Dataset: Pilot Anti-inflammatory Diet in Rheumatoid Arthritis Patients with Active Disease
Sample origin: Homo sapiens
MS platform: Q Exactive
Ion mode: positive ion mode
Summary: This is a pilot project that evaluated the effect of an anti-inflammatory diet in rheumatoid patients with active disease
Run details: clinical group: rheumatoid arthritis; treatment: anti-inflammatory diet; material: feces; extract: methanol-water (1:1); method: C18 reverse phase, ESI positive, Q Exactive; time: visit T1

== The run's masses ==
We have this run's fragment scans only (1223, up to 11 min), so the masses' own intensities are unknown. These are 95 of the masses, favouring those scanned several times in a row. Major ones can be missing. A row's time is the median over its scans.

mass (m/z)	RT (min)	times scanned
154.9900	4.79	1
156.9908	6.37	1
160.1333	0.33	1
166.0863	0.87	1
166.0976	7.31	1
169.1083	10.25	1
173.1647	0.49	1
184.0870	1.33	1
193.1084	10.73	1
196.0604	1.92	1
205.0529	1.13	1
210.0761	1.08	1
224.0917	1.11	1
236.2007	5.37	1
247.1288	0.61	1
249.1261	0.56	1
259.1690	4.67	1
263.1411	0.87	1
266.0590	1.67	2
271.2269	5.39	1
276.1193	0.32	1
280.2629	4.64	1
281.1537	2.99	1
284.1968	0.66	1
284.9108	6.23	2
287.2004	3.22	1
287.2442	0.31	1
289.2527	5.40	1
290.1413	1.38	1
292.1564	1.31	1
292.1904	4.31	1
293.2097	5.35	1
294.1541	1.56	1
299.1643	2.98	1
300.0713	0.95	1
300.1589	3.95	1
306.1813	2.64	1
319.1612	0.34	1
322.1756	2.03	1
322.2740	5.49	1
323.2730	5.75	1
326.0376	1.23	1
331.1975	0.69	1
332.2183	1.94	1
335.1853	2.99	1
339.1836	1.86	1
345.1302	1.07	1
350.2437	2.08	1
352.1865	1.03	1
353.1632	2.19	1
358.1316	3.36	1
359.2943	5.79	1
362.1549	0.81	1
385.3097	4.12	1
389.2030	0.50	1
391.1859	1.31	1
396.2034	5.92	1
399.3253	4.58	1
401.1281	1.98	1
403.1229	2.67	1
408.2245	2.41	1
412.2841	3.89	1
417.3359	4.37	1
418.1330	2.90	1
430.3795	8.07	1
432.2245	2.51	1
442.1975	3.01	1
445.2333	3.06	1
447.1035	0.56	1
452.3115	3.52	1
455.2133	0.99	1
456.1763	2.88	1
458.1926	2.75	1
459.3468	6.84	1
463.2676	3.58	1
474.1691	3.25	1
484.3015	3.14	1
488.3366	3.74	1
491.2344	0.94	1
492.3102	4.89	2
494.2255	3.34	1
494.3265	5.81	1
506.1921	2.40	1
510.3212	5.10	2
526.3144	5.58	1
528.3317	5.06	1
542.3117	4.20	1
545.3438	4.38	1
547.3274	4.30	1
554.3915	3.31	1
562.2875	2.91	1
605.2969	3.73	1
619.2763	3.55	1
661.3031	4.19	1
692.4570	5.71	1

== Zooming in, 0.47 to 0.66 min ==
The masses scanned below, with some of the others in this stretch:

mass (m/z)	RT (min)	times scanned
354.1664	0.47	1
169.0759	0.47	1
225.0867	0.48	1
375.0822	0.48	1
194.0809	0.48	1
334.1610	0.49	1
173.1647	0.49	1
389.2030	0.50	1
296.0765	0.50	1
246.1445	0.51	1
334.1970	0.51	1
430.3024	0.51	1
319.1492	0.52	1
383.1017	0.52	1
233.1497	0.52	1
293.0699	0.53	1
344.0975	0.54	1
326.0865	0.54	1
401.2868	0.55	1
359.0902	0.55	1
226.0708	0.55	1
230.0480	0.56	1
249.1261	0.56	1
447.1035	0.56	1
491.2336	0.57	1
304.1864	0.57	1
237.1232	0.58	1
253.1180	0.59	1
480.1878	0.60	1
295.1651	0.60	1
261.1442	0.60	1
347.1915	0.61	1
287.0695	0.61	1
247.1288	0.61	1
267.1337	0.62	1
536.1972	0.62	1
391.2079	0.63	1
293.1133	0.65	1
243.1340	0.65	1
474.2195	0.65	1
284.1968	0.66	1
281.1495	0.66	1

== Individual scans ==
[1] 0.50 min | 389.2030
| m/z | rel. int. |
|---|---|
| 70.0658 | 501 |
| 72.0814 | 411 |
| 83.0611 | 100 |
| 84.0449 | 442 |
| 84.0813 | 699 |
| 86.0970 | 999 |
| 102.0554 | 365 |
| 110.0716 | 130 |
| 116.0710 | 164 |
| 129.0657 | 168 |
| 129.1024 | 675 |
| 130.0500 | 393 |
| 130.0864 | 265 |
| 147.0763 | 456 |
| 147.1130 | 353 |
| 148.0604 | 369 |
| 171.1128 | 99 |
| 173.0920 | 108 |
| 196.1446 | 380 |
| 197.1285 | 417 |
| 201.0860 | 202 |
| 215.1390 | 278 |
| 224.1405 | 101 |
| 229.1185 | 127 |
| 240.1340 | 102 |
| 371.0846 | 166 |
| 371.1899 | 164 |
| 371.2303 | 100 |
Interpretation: C16H29N4O7+; most likely C16H28N4O7 as [M+H]+. No structure assigned.

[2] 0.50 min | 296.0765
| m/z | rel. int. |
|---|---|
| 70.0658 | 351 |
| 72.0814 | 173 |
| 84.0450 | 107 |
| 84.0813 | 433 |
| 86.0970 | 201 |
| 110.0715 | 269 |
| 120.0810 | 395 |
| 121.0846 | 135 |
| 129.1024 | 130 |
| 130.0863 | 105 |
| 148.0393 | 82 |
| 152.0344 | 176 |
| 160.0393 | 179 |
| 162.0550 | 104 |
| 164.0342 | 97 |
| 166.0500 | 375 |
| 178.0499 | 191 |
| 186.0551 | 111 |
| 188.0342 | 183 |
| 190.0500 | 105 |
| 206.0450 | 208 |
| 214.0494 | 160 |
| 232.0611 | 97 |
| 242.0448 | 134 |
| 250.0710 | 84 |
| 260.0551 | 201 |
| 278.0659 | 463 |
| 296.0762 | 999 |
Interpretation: Best ion formula, uncertain: C13H14NO7+.

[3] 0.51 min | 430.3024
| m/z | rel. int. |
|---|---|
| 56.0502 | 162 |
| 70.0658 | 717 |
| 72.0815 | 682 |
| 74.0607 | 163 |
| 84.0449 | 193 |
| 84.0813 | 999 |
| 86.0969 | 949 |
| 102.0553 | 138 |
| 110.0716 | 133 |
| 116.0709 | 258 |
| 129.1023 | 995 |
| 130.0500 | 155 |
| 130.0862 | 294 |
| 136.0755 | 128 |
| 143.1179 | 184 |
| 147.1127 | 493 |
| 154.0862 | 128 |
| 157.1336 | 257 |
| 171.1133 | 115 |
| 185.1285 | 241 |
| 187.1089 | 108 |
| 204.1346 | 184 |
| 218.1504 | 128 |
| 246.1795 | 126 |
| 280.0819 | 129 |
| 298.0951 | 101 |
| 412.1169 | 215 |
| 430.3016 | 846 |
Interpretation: C20H40N5O5+; most likely C20H39N5O5 as [M+H]+. No structure assigned.

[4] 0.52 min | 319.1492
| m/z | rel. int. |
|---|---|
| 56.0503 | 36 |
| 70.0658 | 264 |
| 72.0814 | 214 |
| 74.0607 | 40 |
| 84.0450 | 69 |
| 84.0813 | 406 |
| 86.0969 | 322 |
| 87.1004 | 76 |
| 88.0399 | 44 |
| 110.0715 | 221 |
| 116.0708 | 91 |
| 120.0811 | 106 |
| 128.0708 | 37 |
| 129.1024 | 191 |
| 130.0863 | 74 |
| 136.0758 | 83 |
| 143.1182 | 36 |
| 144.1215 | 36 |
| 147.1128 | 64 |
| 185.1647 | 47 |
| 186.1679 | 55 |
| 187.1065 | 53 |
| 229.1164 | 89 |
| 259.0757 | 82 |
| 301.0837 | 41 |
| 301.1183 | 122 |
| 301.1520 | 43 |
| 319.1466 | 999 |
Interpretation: Mass differences fit C5H8O4 to 187.1065, C8H13NO5 to 116.0708. Low-mass fragments fit 110.0715 C5H8N3+, 86.0969 C5H12N+, 84.0813 C5H10N+, 72.0814 C4H10N+, 70.0658 C4H8N+. Commonly read as 110.0715 (histidine immonium), 86.0969 (leucine or isoleucine immonium), 84.0813 (lysine or pipecolate immonium), though other structures fit. Tentative formulas, best first: C13H23N2O7+ 0.19. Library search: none.

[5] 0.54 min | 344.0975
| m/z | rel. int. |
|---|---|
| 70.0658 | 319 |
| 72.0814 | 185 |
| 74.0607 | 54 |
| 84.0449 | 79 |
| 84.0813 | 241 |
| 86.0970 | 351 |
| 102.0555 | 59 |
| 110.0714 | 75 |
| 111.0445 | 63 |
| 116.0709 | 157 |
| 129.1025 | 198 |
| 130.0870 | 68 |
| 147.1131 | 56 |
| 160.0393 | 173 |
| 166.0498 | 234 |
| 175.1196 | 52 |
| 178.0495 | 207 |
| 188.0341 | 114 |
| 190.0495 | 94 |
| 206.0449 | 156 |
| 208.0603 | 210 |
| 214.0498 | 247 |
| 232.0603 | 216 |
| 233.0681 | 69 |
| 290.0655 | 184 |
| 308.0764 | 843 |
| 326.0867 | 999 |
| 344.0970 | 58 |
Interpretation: Best ion formula, uncertain: C14H18NO9+. This ion alone may not settle the call.

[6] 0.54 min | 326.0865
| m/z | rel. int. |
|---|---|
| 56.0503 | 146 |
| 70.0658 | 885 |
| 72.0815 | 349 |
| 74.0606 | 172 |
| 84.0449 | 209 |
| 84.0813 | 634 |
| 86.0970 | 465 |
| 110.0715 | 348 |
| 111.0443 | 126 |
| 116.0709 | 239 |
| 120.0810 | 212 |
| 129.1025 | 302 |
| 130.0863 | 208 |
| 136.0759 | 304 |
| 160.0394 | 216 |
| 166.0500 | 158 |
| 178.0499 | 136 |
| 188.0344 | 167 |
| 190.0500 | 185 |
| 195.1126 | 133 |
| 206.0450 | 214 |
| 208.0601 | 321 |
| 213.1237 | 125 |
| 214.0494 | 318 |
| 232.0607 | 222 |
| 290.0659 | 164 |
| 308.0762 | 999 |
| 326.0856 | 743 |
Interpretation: The ion is C14H16NO8+.

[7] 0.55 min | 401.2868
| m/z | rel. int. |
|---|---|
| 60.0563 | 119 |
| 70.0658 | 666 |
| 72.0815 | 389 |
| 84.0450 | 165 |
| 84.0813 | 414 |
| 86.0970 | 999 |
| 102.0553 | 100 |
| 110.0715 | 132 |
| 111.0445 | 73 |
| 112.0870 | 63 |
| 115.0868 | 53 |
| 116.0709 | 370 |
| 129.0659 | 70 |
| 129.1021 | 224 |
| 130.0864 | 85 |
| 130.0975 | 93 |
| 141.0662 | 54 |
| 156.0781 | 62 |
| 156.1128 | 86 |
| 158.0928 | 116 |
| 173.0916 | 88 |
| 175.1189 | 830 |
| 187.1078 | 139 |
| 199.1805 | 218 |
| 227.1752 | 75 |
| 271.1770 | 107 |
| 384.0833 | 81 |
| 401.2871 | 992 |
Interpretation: Formula C18H36N6O4, ion [M+H]+. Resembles leucylisoleucylarginine (O=C(NC(C(=O)NC(CCCN=C(N)N)C(=O)O)C(C)CC)C(N)CC(C)C) but not peak for peak; possibly an isomer. The spectrum does not separate it from leucylleucylarginine (CC(C)CC(N)C(=O)NC(CC(C)C)C(=O)NC(CCCN=C(N)N)C(=O)O).

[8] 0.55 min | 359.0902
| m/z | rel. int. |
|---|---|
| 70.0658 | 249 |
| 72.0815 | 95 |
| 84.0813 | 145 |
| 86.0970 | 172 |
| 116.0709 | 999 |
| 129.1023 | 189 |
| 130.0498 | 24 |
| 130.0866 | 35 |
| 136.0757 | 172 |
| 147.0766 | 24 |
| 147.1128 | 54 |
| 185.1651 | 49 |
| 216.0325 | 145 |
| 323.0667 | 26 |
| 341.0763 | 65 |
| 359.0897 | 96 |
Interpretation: C14H19N2O7S+; most likely C14H18N2O7S as [M+H]+. No structure assigned.
Possible structures for C14H18N2O7S [M+H]+ (probability): NC(Cc1ccc(OS(=O)(=O)O)cc1)C(=O)N1CCCC1C(=O)O (in silico) 21%; other 79%

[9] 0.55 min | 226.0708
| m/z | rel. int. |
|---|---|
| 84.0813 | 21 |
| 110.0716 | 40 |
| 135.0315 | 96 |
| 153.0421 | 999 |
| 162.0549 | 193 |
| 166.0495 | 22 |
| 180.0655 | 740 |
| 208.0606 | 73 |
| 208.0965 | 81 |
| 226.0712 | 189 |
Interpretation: C10H12NO5+; most likely C10H11NO5 as [M+H]+. No structure assigned.

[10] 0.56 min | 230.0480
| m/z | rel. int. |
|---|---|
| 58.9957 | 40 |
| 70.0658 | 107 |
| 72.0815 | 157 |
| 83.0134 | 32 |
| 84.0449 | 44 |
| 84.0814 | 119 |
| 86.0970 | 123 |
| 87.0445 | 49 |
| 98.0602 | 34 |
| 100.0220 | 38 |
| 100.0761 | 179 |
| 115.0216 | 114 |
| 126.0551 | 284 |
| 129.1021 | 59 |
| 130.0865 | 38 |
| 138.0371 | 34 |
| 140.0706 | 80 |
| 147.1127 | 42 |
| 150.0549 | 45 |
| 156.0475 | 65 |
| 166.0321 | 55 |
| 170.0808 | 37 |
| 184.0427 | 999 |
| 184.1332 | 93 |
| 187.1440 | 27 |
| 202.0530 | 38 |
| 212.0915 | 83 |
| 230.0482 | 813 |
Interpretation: C9H12NO4S+; most likely C9H11NO4S as [M+H]+. No structure assigned.
Possible structures for C9H11NO4S [M+H]+ (probability): CC1=C(C)C(=O)N(C(CS)C(=O)O)C1=O (in silico) 7%; CC1=C(O)C(=O)C2(C)SCC(C(=O)O)N12 5%; other 88%

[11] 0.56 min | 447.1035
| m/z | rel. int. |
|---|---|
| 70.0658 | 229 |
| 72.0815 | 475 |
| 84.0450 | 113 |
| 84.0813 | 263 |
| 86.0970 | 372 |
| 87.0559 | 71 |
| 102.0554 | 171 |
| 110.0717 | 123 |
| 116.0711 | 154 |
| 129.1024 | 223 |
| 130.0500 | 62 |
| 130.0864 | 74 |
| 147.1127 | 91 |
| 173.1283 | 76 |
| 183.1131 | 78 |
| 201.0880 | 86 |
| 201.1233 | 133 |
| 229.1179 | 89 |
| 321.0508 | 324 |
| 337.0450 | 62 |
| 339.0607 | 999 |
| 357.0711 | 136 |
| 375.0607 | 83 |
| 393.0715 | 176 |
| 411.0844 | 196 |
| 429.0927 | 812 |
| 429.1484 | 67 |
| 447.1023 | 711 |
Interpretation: Mass differences fit 2 H2O to 411.0844. Low-mass fragments fit 129.1024 C6H13N2O+, 102.0554 C4H8NO2+, 86.0970 C5H12N+, 84.0813 C5H10N+, 70.0658 C4H8N+. Commonly read as 86.0970 (leucine or isoleucine immonium), 84.0813 (lysine or pipecolate immonium), 70.0658 (proline immonium), though other structures fit. No formula scored well. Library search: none.

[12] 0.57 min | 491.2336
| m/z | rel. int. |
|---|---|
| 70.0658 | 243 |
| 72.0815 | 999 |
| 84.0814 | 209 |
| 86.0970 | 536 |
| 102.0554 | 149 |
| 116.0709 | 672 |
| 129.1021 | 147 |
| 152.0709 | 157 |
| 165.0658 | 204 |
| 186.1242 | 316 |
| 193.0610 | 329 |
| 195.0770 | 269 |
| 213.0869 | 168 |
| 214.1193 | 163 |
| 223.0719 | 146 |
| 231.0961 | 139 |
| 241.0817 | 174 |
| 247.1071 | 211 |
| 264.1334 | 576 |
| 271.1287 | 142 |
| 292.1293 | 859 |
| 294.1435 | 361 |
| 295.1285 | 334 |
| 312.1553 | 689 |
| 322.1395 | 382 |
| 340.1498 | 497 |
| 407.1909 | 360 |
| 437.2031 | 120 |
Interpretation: Mass differences fit 3 H2O to 437.2031. Best ion formula, uncertain: C20H35N4O10+.
Possible structures for C20H34N4O10 [M+H]+ (probability): CC(C)C(NC(=O)C(CC(N)=O)NCC(=O)C(O)C(O)C(O)CO)C(=O)N1CCCC1C(=O)O (in silico) 15%; other 85%

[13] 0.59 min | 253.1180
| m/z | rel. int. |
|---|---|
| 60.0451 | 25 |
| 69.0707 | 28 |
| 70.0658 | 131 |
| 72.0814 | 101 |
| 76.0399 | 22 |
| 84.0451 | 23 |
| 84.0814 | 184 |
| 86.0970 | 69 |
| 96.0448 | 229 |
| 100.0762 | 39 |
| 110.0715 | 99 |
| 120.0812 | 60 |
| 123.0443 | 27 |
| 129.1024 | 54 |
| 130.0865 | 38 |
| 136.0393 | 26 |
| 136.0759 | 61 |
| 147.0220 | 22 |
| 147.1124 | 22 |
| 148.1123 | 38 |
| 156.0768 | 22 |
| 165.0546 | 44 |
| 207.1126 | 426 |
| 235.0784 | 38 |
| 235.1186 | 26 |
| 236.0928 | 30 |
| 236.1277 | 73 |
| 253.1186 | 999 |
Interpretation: The ion is C12H17N2O4+.
Possible structures for C12H16N2O4 [M+H]+ (probability): 3-methyl-2-[(2-pyridin-3-yloxyacetyl)amino]butanoic acid, CC(C)C(NC(=O)COc1cccnc1)C(=O)O 16%; other 84%

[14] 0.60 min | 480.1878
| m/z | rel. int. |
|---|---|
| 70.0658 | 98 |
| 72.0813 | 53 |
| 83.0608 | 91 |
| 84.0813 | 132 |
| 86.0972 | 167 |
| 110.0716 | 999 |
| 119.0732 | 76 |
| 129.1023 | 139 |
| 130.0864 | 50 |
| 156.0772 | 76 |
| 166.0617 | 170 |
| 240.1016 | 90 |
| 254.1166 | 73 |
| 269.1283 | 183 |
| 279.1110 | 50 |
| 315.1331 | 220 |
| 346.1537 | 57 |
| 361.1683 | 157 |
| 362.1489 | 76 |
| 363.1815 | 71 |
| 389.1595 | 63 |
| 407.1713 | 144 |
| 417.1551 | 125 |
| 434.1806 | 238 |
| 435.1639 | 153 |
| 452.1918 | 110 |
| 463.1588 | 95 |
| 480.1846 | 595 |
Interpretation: Low-mass fragments fit 129.1023 C6H13N2O+, 110.0716 C5H8N3+, 84.0813 C5H10N+, 83.0608 C4H7N2+, 70.0658 C4H8N+. Commonly read as 110.0716 (histidine immonium), though other structures fit. Tentative formulas, best first: C24H26N5O6+ 0.28. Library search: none.

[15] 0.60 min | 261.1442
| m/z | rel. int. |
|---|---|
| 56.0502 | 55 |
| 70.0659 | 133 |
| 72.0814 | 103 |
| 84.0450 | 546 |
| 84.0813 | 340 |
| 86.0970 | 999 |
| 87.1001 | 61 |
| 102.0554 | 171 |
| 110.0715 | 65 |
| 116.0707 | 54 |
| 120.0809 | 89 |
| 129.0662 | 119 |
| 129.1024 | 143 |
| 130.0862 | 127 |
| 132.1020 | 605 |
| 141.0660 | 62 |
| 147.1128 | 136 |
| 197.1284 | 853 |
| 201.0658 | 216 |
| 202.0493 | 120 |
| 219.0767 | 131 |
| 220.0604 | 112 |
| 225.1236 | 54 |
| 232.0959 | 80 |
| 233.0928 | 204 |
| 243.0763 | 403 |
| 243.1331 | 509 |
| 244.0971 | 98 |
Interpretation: C11H21N2O5+; most likely C11H20N2O5 as [M+H]+. No structure assigned.
Possible structures for C11H20N2O5 [M+H]+ (probability): Glu-Leu, CC(C)CC(NC(=O)C(N)CCC(=O)O)C(=O)O 19%; glutamylisoleucine, CCC(C)C(NC(=O)C(N)CCC(=O)O)C(=O)O 10%; other 71%

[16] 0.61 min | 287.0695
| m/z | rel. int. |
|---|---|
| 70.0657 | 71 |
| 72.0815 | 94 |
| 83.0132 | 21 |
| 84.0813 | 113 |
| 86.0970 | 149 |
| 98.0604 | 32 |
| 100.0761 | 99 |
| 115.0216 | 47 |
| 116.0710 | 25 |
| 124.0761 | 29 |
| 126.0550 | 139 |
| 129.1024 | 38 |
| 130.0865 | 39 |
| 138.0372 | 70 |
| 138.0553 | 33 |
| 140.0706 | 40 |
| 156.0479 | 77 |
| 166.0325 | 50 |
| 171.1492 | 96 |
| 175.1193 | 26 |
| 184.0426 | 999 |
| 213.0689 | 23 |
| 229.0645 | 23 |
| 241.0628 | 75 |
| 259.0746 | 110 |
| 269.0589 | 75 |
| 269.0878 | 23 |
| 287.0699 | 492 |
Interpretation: The ion is C11H15N2O5S+.

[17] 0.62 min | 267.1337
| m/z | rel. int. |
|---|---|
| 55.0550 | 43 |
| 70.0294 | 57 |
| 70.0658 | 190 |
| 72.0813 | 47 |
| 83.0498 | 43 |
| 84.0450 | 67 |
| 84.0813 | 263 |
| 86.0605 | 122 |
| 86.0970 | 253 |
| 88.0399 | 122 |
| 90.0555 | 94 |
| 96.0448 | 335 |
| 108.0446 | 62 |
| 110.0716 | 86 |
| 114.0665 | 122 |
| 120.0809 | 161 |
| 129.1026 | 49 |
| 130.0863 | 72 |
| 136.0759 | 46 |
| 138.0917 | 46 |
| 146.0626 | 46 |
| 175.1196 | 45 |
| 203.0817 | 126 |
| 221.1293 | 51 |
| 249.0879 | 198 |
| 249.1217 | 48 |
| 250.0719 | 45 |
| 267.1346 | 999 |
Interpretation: C13H19N2O4+; most likely C13H18N2O4 as [M+H]+. No structure assigned.
Possible structures for C13H18N2O4 [M+H]+ (probability): H-Thr-Phe-OH, CC(O)C(N)C(=O)NC(Cc1ccccc1)C(=O)O 22%; other 78%

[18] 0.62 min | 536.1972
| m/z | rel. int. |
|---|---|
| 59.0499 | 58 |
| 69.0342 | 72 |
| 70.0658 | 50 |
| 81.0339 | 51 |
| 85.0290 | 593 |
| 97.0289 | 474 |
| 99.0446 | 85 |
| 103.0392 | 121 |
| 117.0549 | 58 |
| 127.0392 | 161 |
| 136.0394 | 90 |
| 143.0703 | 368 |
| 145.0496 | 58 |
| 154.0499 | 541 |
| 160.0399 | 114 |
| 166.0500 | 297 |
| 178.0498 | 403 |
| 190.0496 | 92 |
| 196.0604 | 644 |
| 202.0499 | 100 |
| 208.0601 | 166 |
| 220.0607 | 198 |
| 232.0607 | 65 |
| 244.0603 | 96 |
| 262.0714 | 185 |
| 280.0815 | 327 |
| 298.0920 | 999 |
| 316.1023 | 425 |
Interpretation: Level 4: C22H34NO14+.

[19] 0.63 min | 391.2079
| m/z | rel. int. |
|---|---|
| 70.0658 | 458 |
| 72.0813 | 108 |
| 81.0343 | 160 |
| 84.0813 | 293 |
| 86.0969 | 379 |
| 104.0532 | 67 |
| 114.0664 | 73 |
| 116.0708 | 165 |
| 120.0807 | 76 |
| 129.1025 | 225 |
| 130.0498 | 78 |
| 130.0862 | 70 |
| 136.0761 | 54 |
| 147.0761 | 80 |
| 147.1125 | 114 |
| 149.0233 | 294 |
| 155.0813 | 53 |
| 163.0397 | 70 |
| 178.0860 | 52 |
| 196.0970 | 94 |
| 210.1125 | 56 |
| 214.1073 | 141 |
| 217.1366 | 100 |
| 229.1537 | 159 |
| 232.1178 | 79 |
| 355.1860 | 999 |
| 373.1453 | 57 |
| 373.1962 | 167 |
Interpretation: C17H31N2O8+; most likely C17H30N2O8 as [M+H]+. No structure assigned.

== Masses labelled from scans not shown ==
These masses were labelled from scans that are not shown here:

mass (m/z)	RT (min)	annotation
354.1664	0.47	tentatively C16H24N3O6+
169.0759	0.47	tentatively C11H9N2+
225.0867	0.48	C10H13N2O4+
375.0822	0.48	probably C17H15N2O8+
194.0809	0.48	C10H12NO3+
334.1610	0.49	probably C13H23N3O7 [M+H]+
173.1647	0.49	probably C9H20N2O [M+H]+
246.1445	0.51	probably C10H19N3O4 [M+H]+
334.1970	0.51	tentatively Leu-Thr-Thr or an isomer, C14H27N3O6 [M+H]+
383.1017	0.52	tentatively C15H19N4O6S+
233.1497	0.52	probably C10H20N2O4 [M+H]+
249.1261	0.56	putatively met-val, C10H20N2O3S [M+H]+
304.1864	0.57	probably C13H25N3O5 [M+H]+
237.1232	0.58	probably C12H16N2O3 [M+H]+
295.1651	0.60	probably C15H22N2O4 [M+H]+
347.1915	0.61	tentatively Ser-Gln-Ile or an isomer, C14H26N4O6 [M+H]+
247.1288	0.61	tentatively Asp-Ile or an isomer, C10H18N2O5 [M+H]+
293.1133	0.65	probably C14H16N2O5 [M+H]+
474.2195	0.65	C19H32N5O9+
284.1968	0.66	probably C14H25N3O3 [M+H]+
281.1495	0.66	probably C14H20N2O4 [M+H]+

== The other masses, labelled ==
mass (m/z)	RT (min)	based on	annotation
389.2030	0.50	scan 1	probably C16H28N4O7 [M+H]+
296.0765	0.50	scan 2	tentatively C13H14NO7+
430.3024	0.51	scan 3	probably C20H39N5O5 [M+H]+
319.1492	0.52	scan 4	unknown
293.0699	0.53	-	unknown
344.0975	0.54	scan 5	tentatively C14H18NO9+
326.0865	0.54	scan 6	C14H16NO8+
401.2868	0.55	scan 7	tentatively leucylisoleucylarginine or an isomer, C18H36N6O4 [M+H]+
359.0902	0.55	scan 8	probably C14H18N2O7S [M+H]+
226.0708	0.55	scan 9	probably C10H11NO5 [M+H]+
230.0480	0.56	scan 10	probably C9H11NO4S [M+H]+
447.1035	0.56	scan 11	unknown
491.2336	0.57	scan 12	tentatively C20H35N4O10+
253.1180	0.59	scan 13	C12H17N2O4+
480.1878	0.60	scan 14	unknown
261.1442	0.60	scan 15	probably C11H20N2O5 [M+H]+
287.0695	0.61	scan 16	C11H15N2O5S+
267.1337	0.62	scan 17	probably C13H18N2O4 [M+H]+
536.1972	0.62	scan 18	C22H34NO14+
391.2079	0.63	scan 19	probably C17H30N2O8 [M+H]+
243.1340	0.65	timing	probably [M+H-H2O]+ of the molecule that gives 261.1442 (C11H20N2O5)

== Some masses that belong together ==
- At 0.60 min, 2 masses probably come from one molecule, C11H20N2O5: 261.1442 [M+H]+ and 243.1340 [M+H-H2O]+.